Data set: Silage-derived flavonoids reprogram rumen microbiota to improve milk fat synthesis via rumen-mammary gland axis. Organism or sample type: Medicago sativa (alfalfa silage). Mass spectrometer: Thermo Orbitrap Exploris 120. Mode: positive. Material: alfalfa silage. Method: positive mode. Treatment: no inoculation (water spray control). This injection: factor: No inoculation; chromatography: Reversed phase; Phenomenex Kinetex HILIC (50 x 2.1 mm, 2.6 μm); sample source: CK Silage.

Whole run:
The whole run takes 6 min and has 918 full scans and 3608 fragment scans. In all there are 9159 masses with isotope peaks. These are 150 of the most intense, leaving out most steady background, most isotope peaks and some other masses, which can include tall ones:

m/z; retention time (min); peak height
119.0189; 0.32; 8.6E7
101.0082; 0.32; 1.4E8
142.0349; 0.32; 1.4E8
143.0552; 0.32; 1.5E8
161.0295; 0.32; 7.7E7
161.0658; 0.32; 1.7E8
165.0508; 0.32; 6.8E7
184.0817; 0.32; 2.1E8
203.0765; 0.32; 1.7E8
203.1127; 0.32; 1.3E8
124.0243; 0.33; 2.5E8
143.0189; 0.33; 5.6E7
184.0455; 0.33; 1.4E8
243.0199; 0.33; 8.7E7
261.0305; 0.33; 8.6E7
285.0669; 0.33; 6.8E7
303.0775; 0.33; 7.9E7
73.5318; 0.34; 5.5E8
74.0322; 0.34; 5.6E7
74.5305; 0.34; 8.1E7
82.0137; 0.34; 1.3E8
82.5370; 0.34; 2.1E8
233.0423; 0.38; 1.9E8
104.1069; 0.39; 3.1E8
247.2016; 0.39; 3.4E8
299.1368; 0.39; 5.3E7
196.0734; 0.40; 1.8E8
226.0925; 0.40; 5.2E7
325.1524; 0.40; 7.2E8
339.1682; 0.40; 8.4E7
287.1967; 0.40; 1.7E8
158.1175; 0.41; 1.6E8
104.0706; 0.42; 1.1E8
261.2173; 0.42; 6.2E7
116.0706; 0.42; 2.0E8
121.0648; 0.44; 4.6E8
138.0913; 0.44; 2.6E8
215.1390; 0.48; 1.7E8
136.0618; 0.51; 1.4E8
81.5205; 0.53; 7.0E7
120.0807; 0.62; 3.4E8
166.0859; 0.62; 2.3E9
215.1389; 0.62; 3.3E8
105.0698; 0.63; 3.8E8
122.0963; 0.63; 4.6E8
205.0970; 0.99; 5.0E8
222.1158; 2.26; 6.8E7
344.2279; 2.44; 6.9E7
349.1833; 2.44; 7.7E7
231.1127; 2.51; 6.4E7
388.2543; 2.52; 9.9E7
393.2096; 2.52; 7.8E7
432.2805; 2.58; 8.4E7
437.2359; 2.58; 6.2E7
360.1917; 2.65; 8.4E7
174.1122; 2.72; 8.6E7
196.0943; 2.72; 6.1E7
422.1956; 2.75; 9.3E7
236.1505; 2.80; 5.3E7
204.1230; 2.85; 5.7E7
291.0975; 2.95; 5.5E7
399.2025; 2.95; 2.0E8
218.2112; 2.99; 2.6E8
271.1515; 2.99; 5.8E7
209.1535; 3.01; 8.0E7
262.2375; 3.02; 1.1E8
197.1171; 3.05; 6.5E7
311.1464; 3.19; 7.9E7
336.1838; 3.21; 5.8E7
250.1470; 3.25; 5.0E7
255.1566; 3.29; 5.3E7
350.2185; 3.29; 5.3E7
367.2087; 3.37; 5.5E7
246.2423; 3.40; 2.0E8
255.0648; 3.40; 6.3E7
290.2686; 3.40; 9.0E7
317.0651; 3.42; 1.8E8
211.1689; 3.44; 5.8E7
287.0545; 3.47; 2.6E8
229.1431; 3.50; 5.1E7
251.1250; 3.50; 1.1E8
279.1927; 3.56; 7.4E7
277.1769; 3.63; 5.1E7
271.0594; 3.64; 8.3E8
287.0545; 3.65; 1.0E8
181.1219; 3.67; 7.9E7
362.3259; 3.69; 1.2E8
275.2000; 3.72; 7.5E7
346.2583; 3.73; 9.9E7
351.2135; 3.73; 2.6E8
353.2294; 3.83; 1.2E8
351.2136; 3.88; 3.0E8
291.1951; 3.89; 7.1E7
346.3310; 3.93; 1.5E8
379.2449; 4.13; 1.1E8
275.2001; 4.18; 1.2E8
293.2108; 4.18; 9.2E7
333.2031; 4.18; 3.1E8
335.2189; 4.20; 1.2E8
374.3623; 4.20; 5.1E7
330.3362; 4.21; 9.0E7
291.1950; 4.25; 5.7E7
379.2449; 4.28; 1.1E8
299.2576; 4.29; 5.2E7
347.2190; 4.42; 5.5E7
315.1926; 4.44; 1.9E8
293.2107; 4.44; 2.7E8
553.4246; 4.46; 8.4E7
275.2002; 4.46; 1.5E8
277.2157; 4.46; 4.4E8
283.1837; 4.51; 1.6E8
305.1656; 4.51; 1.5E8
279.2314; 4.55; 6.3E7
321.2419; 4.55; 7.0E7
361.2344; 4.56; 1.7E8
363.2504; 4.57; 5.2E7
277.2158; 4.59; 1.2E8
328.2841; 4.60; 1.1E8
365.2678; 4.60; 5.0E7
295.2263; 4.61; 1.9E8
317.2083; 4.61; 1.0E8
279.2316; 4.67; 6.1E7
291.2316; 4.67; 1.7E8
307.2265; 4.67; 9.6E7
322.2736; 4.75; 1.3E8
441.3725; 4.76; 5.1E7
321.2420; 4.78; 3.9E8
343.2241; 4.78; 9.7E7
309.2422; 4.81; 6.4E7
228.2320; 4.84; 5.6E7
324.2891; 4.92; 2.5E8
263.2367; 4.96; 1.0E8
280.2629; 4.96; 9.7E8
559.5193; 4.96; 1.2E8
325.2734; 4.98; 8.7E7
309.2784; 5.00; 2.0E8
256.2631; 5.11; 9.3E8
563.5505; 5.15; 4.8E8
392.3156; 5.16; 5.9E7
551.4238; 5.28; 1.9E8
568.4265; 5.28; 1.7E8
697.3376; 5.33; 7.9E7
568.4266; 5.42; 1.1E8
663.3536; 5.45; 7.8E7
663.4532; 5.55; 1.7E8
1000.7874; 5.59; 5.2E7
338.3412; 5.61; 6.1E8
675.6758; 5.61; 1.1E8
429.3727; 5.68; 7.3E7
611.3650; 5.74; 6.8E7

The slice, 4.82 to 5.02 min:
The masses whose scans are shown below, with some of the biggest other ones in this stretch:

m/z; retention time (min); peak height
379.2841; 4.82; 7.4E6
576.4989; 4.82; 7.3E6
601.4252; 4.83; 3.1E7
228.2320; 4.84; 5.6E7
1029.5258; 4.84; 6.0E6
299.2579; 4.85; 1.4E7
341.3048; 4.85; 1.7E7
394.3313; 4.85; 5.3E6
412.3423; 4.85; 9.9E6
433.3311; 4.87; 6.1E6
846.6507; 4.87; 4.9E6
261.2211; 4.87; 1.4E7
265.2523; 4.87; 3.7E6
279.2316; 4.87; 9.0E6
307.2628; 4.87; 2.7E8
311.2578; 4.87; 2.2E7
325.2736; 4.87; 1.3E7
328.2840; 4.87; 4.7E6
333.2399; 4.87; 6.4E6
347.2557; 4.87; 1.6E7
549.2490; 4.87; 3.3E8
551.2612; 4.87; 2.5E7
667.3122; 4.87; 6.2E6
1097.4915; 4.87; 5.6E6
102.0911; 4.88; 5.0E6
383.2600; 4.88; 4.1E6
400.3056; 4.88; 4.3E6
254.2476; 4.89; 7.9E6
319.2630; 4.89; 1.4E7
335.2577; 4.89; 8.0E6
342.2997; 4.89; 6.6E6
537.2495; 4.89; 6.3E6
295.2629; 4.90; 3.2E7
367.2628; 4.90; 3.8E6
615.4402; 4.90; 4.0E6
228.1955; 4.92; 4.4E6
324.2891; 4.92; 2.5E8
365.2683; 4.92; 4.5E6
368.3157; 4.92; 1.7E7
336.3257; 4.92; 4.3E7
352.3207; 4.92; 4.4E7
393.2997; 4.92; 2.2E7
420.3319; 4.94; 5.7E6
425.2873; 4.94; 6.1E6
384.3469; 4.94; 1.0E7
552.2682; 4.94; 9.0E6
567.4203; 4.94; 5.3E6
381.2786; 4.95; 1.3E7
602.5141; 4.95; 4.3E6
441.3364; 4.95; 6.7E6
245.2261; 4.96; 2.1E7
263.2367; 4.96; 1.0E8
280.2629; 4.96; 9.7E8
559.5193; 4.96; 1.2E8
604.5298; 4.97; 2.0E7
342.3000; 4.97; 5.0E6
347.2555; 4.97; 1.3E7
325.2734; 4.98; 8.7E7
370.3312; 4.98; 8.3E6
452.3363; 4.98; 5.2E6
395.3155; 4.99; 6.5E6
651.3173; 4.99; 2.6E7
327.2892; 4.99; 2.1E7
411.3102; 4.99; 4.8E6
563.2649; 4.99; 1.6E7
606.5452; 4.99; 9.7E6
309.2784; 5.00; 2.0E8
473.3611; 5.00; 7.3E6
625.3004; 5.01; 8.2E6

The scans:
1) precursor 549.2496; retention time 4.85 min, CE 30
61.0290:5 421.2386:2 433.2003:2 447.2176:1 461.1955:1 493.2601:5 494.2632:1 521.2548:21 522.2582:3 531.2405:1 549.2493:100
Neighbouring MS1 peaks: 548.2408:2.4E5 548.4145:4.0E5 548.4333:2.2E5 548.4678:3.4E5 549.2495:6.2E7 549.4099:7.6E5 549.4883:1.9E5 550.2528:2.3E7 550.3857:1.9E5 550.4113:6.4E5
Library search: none. Candidate ion formulas, none certain: C27H42NaO8S+ 0.11. Losses from the precursor: CO to 521.2548. Low-mass fragments fit 61.0290 C2H5O2+.

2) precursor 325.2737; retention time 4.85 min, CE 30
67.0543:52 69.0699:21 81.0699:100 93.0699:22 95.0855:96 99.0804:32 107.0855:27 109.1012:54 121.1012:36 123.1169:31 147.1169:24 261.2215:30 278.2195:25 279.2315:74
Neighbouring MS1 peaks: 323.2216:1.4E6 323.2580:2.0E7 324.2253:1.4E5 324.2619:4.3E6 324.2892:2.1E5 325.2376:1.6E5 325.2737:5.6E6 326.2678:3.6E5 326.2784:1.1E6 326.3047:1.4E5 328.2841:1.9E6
Ion formula C20H37O3+; adduct and structure open.
Peak formulas, by exact mass:
  279.2315 C18H31O2+ (C2H6O lost)
  261.2215 C18H29O+
  147.1169 C11H15+
  123.1169 C9H15+
  121.1012 C9H13+
  109.1012 C8H13+
  107.0855 C8H11+
  99.0804 C6H11O+
  95.0855 C7H11+
  93.0699 C7H9+
  81.0699 C6H9+
  69.0699 C5H9+
  67.0543 C5H7+

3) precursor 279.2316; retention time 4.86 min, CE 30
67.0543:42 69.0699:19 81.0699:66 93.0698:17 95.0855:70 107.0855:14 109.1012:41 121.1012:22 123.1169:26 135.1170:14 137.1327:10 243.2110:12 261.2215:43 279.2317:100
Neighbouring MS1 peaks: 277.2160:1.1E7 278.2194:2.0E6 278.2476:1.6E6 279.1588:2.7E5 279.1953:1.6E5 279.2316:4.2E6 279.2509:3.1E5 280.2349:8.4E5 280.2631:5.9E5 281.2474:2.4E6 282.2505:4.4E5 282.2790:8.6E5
Ion formula C18H31O2+; adduct and structure open. Possibly formed in the source.
Peak formulas, by exact mass:
  279.2317 C18H31O2+ (precursor)
  261.2215 C18H29O+ (H2O lost)
  243.2110 C18H27+ (2 H2O lost)
  137.1327 C10H17+
  135.1170 C10H15+
  123.1169 C9H15+
  121.1012 C9H13+
  109.1012 C8H13+
  107.0855 C8H11+
  95.0855 C7H11+
  93.0698 C7H9+
  81.0699 C6H9+
  69.0699 C5H9+
  67.0543 C5H7+

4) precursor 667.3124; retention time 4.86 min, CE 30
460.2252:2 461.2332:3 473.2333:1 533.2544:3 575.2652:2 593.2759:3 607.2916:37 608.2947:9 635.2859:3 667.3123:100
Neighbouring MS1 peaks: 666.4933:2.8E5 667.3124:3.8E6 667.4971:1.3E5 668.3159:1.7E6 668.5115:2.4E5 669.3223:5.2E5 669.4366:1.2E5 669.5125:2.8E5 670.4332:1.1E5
C38H43N4O7+; most likely C38H42N4O7 as [M+H]+. No structure assigned. Class: Tetrapyrroles and derivatives.
Peak formulas, by exact mass:
  667.3123 C38H43N4O7+ (precursor)
  635.2859 C37H39N4O6+ (CH4O lost)
  607.2916 C36H39N4O5+ (C2H4O2 lost)
  593.2759 C35H37N4O5+ (C3H6O2 lost)
  575.2652 C35H35N4O4+ (C3H8O3 lost)

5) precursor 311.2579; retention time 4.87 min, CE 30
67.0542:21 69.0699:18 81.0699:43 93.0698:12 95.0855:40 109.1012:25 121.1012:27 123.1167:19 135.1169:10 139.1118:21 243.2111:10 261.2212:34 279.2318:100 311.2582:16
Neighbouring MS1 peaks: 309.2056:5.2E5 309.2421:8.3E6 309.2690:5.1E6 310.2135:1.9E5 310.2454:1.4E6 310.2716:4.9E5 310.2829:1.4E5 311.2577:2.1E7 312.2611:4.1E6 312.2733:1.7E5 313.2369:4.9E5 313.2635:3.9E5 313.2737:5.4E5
Probably FA 18:2;O methyl ester, C19H34O3, as [M+H]+.
Peak formulas, by exact mass:
  311.2582 C19H35O3+ (precursor)
  279.2318 C18H31O2+ (CH4O lost)
  261.2212 C18H29O+
  243.2111 C18H27+
  139.1118 C9H15O+
  135.1169 C10H15+
  123.1167 C9H15+
  121.1012 C9H13+
  109.1012 C8H13+
  95.0855 C7H11+
  93.0698 C7H9+
  81.0699 C6H9+
  69.0699 C5H9+
  67.0542 C5H7+

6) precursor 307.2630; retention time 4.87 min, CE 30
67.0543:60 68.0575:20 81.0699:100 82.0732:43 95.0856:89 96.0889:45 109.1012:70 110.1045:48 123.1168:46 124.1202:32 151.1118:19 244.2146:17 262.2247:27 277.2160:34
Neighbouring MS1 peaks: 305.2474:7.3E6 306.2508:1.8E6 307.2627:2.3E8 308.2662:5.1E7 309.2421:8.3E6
C20H35O2+; most likely C20H34O2 as [M+H]+. No structure assigned. Class: Fatty Acyls.
Peak formulas, by exact mass:
  277.2160 C18H29O2+ (C2H6 lost)
  151.1118 C10H15O+
  123.1168 C9H15+
  109.1012 C8H13+
  95.0856 C7H11+
  81.0699 C6H9+
  67.0543 C5H7+

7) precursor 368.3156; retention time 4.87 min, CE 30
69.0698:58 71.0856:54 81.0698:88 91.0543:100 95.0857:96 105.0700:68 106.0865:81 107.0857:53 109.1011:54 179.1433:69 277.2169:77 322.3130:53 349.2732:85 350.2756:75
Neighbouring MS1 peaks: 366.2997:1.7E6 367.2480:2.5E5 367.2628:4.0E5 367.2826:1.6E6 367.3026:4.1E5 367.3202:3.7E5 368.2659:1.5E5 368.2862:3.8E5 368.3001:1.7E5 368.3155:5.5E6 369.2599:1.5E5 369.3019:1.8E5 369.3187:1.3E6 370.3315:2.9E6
Ion formula C22H42NO3+; adduct and structure open.
Peak formulas, by exact mass:
  179.1433 C12H19O+
  109.1011 C8H13+
  107.0857 C8H11+
  105.0700 C8H9+
  95.0857 C7H11+
  91.0543 C7H7+
  81.0698 C6H9+
  71.0856 C5H11+
  69.0698 C5H9+

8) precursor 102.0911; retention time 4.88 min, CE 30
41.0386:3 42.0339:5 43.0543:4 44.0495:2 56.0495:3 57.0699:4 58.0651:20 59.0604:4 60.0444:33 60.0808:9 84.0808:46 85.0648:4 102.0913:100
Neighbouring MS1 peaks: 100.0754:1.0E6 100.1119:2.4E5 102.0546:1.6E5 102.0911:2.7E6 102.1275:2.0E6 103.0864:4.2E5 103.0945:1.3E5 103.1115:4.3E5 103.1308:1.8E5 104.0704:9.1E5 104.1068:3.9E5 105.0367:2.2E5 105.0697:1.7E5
Ion formula C5H12NO+; adduct and structure open. Possibly formed in the source.
Peak formulas, by exact mass:
  102.0913 C5H12NO+ (precursor)
  85.0648 C5H9O+ (NH3 lost)
  84.0808 C5H10N+ (H2O lost)
  60.0808 C3H10N+ (C2H2O lost)
  60.0444 C2H6NO+ (C3H6 lost)
  58.0651 C3H8N+ (C2H4O lost)
  57.0699 C4H9+ (CH3NO lost)
  56.0495 C3H6N+ (C2H6O lost)
  44.0495 C2H6N+ (C3H6O lost)
  43.0543 C3H7+ (C2H5NO lost)
  42.0339 C2H4N+ (C3H8O lost)
  41.0386 C3H5+ (C2H7NO lost)

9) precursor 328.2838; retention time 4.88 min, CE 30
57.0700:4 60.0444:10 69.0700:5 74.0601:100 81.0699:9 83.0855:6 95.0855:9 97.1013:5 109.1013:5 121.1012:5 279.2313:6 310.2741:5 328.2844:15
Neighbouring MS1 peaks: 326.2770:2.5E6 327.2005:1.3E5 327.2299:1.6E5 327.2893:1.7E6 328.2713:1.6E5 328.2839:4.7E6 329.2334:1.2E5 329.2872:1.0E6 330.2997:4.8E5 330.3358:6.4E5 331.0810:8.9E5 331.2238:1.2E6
Elutes with scan 5, and together they fit one molecule, C19H34O3, as [M+H]+ there and [M+NH4]+ here. So this ion is probably C19H38NO3+.
Peak formulas, by exact mass:
  328.2844 C19H38NO3+ (precursor)
  310.2741 C19H36NO2+ (H2O lost)
  121.1012 C9H13+
  109.1013 C8H13+
  97.1013 C7H13+
  95.0855 C7H11+
  83.0855 C6H11+
  81.0699 C6H9+
  74.0601 C3H8NO+
  69.0700 C5H9+
  57.0700 C4H9+

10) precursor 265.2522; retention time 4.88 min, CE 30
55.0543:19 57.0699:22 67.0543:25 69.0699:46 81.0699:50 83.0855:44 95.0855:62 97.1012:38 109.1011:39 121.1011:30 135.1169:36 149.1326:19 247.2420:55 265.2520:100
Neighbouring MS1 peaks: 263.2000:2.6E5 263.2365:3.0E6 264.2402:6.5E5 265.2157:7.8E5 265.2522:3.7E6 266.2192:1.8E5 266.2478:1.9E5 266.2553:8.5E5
Ion formula C18H33O+; adduct and structure open. Class: Fatty Acyls.
Peak formulas, by exact mass:
  265.2520 C18H33O+ (precursor)
  247.2420 C18H31+ (H2O lost)
  149.1326 C11H17+
  135.1169 C10H15+
  121.1011 C9H13+
  109.1011 C8H13+
  97.1012 C7H13+
  95.0855 C7H11+
  83.0855 C6H11+
  81.0699 C6H9+
  69.0699 C5H9+
  67.0543 C5H7+
  57.0699 C4H9+
  55.0543 C4H7+

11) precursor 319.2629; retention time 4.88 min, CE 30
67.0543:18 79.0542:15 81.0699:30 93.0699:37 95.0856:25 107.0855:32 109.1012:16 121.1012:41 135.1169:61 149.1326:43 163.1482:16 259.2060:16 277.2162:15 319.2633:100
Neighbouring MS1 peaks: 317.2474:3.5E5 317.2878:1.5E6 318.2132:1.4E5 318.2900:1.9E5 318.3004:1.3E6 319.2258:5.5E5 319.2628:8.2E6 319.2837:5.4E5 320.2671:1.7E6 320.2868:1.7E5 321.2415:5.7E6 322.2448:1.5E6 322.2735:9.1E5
Ion formula C21H35O2+; adduct and structure open.
Peak formulas, by exact mass:
  319.2633 C21H35O2+ (precursor)
  277.2162 C18H29O2+ (C3H6 lost)
  259.2060 C18H27O+ (C3H8O lost)
  163.1482 C12H19+
  149.1326 C11H17+
  135.1169 C10H15+
  121.1012 C9H13+
  109.1012 C8H13+
  107.0855 C8H11+
  95.0856 C7H11+
  93.0699 C7H9+
  81.0699 C6H9+
  79.0542 C6H7+
  67.0543 C5H7+

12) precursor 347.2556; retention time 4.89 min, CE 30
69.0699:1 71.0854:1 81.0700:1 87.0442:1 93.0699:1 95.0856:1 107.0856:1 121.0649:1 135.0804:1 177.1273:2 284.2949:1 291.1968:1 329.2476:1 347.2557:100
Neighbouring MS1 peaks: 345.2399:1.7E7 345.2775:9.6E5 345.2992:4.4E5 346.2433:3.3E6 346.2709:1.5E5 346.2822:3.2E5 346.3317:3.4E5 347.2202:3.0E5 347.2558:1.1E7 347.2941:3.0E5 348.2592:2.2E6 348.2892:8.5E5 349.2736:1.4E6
Ion formula C20H36NaO3+; adduct and structure open. Another ion of the same compound would help confirm this.
Peak formulas, by exact mass:
  347.2557 C20H36NaO3+ (precursor)
  177.1273 C12H17O+
  135.0804 C9H11O+
  121.0649 C8H9O+
  107.0856 C8H11+
  95.0856 C7H11+
  93.0699 C7H9+
  87.0442 C4H7O2+
  81.0700 C6H9+
  71.0854 C5H11+
  69.0699 C5H9+

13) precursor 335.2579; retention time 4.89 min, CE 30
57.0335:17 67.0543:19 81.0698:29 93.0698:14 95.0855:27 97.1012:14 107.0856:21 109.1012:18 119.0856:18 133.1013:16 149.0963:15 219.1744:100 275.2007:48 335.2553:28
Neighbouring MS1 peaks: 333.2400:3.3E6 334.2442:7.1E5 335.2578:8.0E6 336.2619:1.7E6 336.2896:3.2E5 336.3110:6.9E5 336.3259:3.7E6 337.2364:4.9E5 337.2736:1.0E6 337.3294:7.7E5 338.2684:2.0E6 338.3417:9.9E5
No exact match. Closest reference: FA 18:3;O2 ([M+H-H2O]+ 293.2111), shifted by +42.0470 (+C3H6). That gives C21H35O3+. The scaffold is a hypothesis.
Peak formulas, by exact mass:
  335.2553 C21H35O3+ (precursor)
  275.2007 C18H27O2+ (C3H8O lost)
  219.1744 C15H23O+
  149.0963 C10H13O+
  133.1013 C10H13+
  119.0856 C9H11+
  109.1012 C8H13+
  107.0856 C8H11+
  97.1012 C7H13+
  95.0855 C7H11+
  93.0698 C7H9+
  81.0698 C6H9+
  67.0543 C5H7+
  57.0335 C3H5O+

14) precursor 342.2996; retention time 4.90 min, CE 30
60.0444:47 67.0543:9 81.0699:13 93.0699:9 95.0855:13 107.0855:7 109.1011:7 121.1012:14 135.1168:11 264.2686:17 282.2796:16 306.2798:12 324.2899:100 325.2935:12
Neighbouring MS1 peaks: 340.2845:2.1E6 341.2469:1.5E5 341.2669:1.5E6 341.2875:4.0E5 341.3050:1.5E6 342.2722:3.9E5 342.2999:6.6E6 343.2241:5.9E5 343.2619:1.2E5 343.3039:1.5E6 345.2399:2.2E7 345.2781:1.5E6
[M+H]+ of C20H39NO3. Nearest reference: Cer 18:1;O2/2:0; the fit is partial.
Peak formulas, by exact mass:
  324.2899 C20H38NO2+ (H2O lost)
  306.2798 C20H36NO+ (2 H2O lost)
  282.2796 C18H36NO+ (C2H4O2 lost)
  264.2686 C18H34N+ (C2H6O3 lost)
  135.1168 C10H15+
  121.1012 C9H13+
  109.1011 C8H13+
  107.0855 C8H11+
  95.0855 C7H11+
  93.0699 C7H9+
  81.0699 C6H9+
  67.0543 C5H7+
  60.0444 C2H6NO+

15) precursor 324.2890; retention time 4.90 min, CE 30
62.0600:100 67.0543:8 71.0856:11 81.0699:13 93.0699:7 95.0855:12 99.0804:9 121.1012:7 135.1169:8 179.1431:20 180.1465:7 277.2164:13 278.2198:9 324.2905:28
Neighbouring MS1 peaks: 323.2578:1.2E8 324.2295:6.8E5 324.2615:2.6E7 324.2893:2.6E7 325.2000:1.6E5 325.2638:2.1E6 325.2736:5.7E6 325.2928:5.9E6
Ion formula C20H38NO2+; adduct and structure open.
Peak formulas, by exact mass:
  324.2905 C20H38NO2+ (precursor)
  179.1431 C12H19O+
  135.1169 C10H15+
  121.1012 C9H13+
  99.0804 C6H11O+
  95.0855 C7H11+
  93.0699 C7H9+
  81.0699 C6H9+
  71.0856 C5H11+
  67.0543 C5H7+
  62.0600 C2H8NO+

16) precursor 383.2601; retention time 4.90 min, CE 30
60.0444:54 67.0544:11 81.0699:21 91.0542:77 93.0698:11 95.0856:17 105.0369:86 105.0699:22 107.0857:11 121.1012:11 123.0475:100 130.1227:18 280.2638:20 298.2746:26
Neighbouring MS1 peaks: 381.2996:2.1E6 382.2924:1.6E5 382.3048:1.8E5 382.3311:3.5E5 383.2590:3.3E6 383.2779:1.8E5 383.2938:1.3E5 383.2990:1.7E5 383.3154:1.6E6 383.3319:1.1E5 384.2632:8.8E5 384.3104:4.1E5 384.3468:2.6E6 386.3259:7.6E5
Best ion formula, uncertain: C25H35O3+. Some main peaks are unassigned, so the spectrum may be mixed.

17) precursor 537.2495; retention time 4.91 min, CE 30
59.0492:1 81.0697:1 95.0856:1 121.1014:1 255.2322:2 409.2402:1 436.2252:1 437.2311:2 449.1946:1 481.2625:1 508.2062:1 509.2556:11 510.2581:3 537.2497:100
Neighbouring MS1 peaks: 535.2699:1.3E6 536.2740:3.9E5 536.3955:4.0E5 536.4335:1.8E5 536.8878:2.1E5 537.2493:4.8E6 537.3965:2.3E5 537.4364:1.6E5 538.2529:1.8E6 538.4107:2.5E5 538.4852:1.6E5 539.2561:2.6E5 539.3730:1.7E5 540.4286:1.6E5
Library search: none. No formula scored well. Losses from the precursor: CO to 509.2556. Low-mass fragments fit 121.1014 C9H13+, 95.0856 C7H11+, 81.0697 C6H9+, 59.0492 C3H7O+.

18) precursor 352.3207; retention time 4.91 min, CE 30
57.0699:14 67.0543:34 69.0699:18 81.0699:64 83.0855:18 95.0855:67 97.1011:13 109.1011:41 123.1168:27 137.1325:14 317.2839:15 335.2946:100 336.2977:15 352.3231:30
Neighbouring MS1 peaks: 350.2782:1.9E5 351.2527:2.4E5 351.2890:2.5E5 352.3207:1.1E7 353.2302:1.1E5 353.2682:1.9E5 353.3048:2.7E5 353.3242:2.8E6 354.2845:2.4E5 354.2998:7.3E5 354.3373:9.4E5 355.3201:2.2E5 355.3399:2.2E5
Ion formula C22H42NO2+; adduct and structure open. Possibly formed in the source.
Peak formulas, by exact mass:
  352.3231 C22H42NO2+ (precursor)
  335.2946 C22H39O2+ (NH3 lost)
  317.2839 C22H37O+ (H2O + NH3 lost)
  137.1325 C10H17+
  123.1168 C9H15+
  109.1011 C8H13+
  97.1011 C7H13+
  95.0855 C7H11+
  83.0855 C6H11+
  81.0699 C6H9+
  69.0699 C5H9+
  67.0543 C5H7+
  57.0699 C4H9+

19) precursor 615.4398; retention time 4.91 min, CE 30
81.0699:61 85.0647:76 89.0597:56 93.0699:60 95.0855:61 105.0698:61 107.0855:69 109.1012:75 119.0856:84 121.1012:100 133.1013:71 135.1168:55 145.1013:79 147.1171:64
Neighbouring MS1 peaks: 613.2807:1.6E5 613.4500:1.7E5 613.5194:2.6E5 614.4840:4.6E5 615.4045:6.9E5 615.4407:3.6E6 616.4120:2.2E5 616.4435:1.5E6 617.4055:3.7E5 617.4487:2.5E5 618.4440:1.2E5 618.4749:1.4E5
Best ion formula, uncertain: C41H59O4+.
Peak formulas, by exact mass:
  147.1171 C11H15+
  145.1013 C11H13+
  135.1168 C10H15+
  133.1013 C10H13+
  121.1012 C9H13+
  119.0856 C9H11+
  109.1012 C8H13+
  107.0855 C8H11+
  105.0698 C8H9+
  95.0855 C7H11+
  93.0699 C7H9+
  85.0647 C5H9O+
  81.0699 C6H9+

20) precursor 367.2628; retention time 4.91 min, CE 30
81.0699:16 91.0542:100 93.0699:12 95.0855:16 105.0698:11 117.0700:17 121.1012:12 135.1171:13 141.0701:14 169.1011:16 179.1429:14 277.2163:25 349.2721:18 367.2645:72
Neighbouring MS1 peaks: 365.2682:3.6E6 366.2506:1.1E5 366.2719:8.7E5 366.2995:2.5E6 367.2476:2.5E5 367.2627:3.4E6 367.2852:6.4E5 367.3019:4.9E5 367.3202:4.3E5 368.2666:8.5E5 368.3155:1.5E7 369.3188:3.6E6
Ion formula C25H35O2+; adduct and structure open.
Peak formulas, by exact mass:
  367.2645 C25H35O2+ (precursor)
  277.2163 C18H29O2+ (C7H6 lost)
  179.1429 C12H19O+
  169.1011 C13H13+
  141.0701 C11H9+
  135.1171 C10H15+
  121.1012 C9H13+
  117.0700 C9H9+
  105.0698 C8H9+
  95.0855 C7H11+
  93.0699 C7H9+
  91.0542 C7H7+
  81.0699 C6H9+

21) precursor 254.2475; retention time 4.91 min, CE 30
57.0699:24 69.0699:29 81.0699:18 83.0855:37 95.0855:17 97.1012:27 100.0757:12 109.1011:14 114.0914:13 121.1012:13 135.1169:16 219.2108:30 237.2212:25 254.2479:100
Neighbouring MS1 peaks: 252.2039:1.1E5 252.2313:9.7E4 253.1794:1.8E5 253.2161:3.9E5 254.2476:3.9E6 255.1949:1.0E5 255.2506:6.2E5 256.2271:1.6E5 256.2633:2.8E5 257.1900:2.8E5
C16H32NO+; most likely C16H31NO as [M+H]+. No structure assigned.
Peak formulas, by exact mass:
  254.2479 C16H32NO+ (precursor)
  237.2212 C16H29O+ (NH3 lost)
  219.2108 C16H27+ (H2O + NH3 lost)
  135.1169 C10H15+
  121.1012 C9H13+
  114.0914 C6H12NO+
  109.1011 C8H13+
  100.0757 C5H10NO+
  97.1012 C7H13+
  95.0855 C7H11+
  83.0855 C6H11+
  81.0699 C6H9+
  69.0699 C5H9+
  57.0699 C4H9+

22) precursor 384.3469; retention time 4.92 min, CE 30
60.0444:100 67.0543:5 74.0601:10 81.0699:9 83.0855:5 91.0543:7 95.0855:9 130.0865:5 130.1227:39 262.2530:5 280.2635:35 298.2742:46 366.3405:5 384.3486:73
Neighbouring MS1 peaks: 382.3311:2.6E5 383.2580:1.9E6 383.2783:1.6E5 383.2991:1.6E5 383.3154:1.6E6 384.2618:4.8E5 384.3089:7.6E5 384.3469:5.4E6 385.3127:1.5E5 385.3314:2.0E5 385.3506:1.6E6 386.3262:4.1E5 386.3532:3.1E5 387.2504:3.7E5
A weak lead: Cer 23:1;O2, C23H45NO3, [M+H]+.
Peak formulas, by exact mass:
  384.3486 C23H46NO3+ (precursor)
  298.2742 C18H36NO2+ (C5H10O lost)
  280.2635 C18H34NO+
  130.1227 C7H16NO+
  130.0865 C6H12NO2+
  95.0855 C7H11+
  91.0543 C7H7+
  83.0855 C6H11+
  81.0699 C6H9+
  74.0601 C3H8NO+
  67.0543 C5H7+
  60.0444 C2H6NO+

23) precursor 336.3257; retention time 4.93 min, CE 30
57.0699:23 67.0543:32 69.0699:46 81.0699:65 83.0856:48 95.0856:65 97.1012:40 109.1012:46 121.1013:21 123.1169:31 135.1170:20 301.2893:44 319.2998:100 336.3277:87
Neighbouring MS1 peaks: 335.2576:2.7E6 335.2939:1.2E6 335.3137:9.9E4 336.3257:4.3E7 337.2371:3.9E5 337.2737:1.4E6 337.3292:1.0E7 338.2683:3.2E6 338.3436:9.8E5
C22H42NO+; most likely C22H41NO as [M+H]+. No structure assigned.
Peak formulas, by exact mass:
  336.3277 C22H42NO+ (precursor)
  319.2998 C22H39O+ (NH3 lost)
  301.2893 C22H37+ (H2O + NH3 lost)
  135.1170 C10H15+
  123.1169 C9H15+
  121.1013 C9H13+
  109.1012 C8H13+
  97.1012 C7H13+
  95.0856 C7H11+
  83.0856 C6H11+
  81.0699 C6H9+
  69.0699 C5H9+
  67.0543 C5H7+
  57.0699 C4H9+

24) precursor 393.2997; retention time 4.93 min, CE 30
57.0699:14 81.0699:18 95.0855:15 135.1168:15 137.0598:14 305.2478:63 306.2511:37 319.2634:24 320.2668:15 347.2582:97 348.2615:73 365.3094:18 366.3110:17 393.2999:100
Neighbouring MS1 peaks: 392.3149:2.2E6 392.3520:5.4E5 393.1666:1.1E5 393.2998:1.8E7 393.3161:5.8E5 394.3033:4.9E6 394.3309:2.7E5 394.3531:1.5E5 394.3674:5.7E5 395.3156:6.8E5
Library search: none. No formula scored well. Losses from the precursor: C2H6O to 347.2582. Low-mass fragments fit 135.1168 C10H15+, 95.0855 C7H11+, 81.0699 C6H9+, 57.0699 C4H9+.

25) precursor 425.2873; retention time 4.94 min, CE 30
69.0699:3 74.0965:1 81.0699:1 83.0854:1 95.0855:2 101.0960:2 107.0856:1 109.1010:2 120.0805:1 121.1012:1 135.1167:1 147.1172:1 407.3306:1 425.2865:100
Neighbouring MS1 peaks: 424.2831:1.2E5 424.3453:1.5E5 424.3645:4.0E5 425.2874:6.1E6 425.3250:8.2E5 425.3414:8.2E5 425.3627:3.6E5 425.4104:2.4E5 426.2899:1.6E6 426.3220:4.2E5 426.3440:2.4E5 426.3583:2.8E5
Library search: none. No formula scored well. Low-mass fragments fit 147.1172 C11H15+, 135.1167 C10H15+, 121.1012 C9H13+, 120.0805 C8H10N+, 109.1010 C8H13+, 107.0856 C8H11+, 101.0960 C6H13O+, 95.0855 C7H11+, 83.0854 C6H11+, 81.0699 C6H9+, 74.0965 C4H12N+, 69.0699 C5H9+.

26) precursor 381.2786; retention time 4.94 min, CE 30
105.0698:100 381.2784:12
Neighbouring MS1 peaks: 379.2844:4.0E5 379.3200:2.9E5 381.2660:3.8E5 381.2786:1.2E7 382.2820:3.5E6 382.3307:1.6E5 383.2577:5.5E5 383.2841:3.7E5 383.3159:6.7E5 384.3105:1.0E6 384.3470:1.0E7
Best ion formula, uncertain: C26H37O2+.
Peak formulas, by exact mass:
  381.2784 C26H37O2+ (precursor)
  105.0698 C8H9+

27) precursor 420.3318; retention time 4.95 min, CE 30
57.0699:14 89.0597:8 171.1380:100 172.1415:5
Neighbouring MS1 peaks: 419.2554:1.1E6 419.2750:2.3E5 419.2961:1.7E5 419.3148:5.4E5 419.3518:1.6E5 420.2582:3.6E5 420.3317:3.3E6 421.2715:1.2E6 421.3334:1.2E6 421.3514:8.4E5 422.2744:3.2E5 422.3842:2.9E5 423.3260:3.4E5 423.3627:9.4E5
Likely Triethylene glycol bis(2-ethylhexanoate), CCCCC(CC)C(=O)OCCOCCOCCOC(=O)C(CC)CCCC (C22H42O6, [M+NH4]+).
Candidates for C22H42O6 [M+NH4]+, with the chance of each:
  Triethylene glycol bis(2-ethylhexanoate), CCCCC(CC)C(=O)OCCOCCOCCOC(=O)C(CC)CCCC: 0.83
  something else: 0.17
Peak formulas, by exact mass:
  171.1380 C10H19O2+ (piece *CCOC(=O)C(CC)CCCC)
  57.0699 C4H9+ (piece *CCCC)

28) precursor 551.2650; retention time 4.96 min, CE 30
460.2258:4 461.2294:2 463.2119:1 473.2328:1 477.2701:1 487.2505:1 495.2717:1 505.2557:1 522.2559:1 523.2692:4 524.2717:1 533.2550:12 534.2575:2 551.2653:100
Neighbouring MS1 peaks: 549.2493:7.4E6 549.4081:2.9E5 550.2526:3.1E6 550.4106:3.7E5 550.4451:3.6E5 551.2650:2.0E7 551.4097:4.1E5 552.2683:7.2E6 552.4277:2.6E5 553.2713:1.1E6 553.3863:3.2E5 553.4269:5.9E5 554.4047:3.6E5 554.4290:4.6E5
C33H35N4O4+; most likely C33H34N4O4 as [M+H]+. No structure assigned. A better scan would help confirm this.
Peak formulas, by exact mass:
  551.2653 C33H35N4O4+ (precursor)
  533.2550 C33H33N4O3+ (H2O lost)
  523.2692 C32H35N4O3+ (CO lost)
  487.2505 C32H31N4O+ (CH2O2 + H2O lost)
  473.2328 C31H29N4O+ (C2H6O3 lost)
  463.2119 C29H27N4O2+ (C4H8O2 lost)

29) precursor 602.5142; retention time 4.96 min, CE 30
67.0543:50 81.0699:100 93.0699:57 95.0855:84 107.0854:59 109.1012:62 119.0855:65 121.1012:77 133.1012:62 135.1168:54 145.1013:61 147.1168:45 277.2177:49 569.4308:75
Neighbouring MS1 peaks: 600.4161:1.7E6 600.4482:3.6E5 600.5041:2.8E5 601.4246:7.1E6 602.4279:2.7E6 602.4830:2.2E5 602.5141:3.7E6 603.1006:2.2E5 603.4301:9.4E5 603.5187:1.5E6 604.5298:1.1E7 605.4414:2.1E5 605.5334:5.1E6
A weak lead: FA 18:3 methyl ester, C19H32O2, [2M+NH4]+. Another ion of the same compound would help confirm this.
Peak formulas, by exact mass:
  147.1168 C11H15+
  145.1013 C11H13+
  135.1168 C10H15+
  133.1012 C10H13+
  121.1012 C9H13+
  119.0855 C9H11+
  109.1012 C8H13+
  107.0854 C8H11+
  95.0855 C7H11+
  93.0699 C7H9+
  81.0699 C6H9+
  67.0543 C5H7+

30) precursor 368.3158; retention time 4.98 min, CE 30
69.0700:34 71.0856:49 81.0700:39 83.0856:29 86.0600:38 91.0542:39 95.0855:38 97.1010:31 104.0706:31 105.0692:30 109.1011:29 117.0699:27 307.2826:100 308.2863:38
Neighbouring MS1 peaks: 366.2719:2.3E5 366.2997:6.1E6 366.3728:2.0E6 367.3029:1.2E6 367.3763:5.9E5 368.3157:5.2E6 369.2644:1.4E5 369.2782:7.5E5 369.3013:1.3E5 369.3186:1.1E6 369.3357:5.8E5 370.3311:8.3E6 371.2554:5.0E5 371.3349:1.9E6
Ion formula C22H42NO3+; adduct and structure open. A better scan would help confirm this.
Peak formulas, by exact mass:
  117.0699 C9H9+
  109.1011 C8H13+
  105.0692 C8H9+
  97.1010 C7H13+
  95.0855 C7H11+
  91.0542 C7H7+
  83.0856 C6H11+
  81.0700 C6H9+
  71.0856 C5H11+
  69.0700 C5H9+

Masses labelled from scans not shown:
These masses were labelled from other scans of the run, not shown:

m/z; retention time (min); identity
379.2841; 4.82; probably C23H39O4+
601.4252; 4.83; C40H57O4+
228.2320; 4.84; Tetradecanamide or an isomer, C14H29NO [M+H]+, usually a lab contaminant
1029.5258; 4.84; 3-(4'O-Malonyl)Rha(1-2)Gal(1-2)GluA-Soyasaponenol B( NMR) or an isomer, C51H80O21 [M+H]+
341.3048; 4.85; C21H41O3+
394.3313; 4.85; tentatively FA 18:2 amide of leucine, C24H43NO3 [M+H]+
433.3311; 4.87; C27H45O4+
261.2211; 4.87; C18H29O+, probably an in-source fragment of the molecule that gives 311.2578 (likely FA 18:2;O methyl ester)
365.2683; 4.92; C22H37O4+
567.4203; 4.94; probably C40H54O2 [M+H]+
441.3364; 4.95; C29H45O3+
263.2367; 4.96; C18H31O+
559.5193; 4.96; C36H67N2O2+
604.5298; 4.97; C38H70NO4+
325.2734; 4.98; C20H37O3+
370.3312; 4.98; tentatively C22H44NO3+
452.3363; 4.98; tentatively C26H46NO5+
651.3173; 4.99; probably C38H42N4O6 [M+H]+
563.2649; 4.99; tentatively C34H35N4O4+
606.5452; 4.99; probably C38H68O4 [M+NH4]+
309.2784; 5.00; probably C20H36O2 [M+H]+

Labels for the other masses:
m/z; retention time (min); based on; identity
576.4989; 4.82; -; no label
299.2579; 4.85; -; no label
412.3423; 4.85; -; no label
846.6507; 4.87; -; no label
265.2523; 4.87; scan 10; C18H33O+
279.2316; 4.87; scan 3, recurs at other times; C18H31O2+ (perhaps background, or a peak's tail)
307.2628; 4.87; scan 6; probably C20H34O2 [M+H]+
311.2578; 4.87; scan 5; likely FA 18:2;O methyl ester, C19H34O3 [M+H]+
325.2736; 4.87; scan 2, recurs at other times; C20H37O3+ (perhaps background, or a peak's tail)
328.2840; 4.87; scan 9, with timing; probably [M+NH4]+ of the molecule that gives 311.2578 (likely FA 18:2;O methyl ester)
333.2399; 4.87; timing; probably [M+Na]+ of the molecule that gives 311.2578 (likely FA 18:2;O methyl ester)
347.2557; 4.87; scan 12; probably C20H36NaO3+
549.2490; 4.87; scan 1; no label
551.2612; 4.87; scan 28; probably C33H34N4O4 [M+H]+
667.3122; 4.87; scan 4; probably C38H42N4O7 [M+H]+
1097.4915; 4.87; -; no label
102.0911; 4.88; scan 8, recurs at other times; C5H12NO+ (perhaps background, or a peak's tail)
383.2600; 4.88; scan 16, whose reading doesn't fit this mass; no label
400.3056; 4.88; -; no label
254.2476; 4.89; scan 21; probably C16H31NO [M+H]+
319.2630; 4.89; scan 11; C21H35O2+
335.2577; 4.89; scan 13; C21H35O3+
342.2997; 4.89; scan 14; tentatively Cer 18:1;O2/2:0 or an isomer, C20H39NO3 [M+H]+
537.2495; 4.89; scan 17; no label
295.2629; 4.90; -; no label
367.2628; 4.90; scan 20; C25H35O2+
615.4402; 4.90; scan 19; tentatively C41H59O4+
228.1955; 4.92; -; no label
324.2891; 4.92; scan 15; C20H38NO2+
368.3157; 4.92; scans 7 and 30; C22H42NO3+
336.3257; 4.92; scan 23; probably C22H41NO [M+H]+
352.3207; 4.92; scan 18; C22H42NO2+
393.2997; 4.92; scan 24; no label
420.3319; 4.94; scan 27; likely Triethylene glycol bis(2-ethylhexanoate), C22H42O6 [M+NH4]+, usually a lab contaminant
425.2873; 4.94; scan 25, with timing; probably [M+Na]+ of the molecule that gives 420.3319 (likely Triethylene glycol bis(2-ethylhexanoate)), usually a lab contaminant
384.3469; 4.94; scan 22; tentatively Cer 23:1;O2, C23H45NO3 [M+H]+
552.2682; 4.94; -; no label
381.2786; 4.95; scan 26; tentatively C26H37O2+
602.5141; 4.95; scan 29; tentatively FA 18:3 methyl ester, C19H32O2 [2M+NH4]+
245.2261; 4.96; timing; probably [M+H-H2O]+ of the molecule that gives 263.2367 (C18H30O)
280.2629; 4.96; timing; probably [M+NH4]+ of the molecule that gives 263.2367 (C18H30O)
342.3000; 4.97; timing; probably [M+NH4]+ of the molecule that gives 325.2734 (C20H36O3)
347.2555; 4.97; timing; probably [M+Na]+ of the molecule that gives 325.2734 (C20H36O3)
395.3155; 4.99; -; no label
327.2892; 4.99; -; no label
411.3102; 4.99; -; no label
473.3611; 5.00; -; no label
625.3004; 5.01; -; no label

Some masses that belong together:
- At 4.87 min, 4 masses probably come from one molecule, likely FA 18:2;O methyl ester (C19H34O3): 311.2578 [M+H]+, 333.2399 [M+Na]+, 328.2840 [M+NH4]+ and 261.2211 fragment.
- At 4.94 min, 2 masses probably come from one molecule, likely Triethylene glycol bis(2-ethylhexanoate) (C22H42O6), usually a lab contaminant: 420.3319 [M+NH4]+ and 425.2873 [M+Na]+.
- At 4.96 min, 3 masses probably come from one molecule, C18H30O: 263.2367 [M+H]+, 280.2629 [M+NH4]+ and 245.2261 [M+H-H2O]+.
- At 4.98 min, 3 masses probably come from one molecule, C20H36O3: 325.2734 [M+H]+, 347.2555 [M+Na]+ and 342.3000 [M+NH4]+.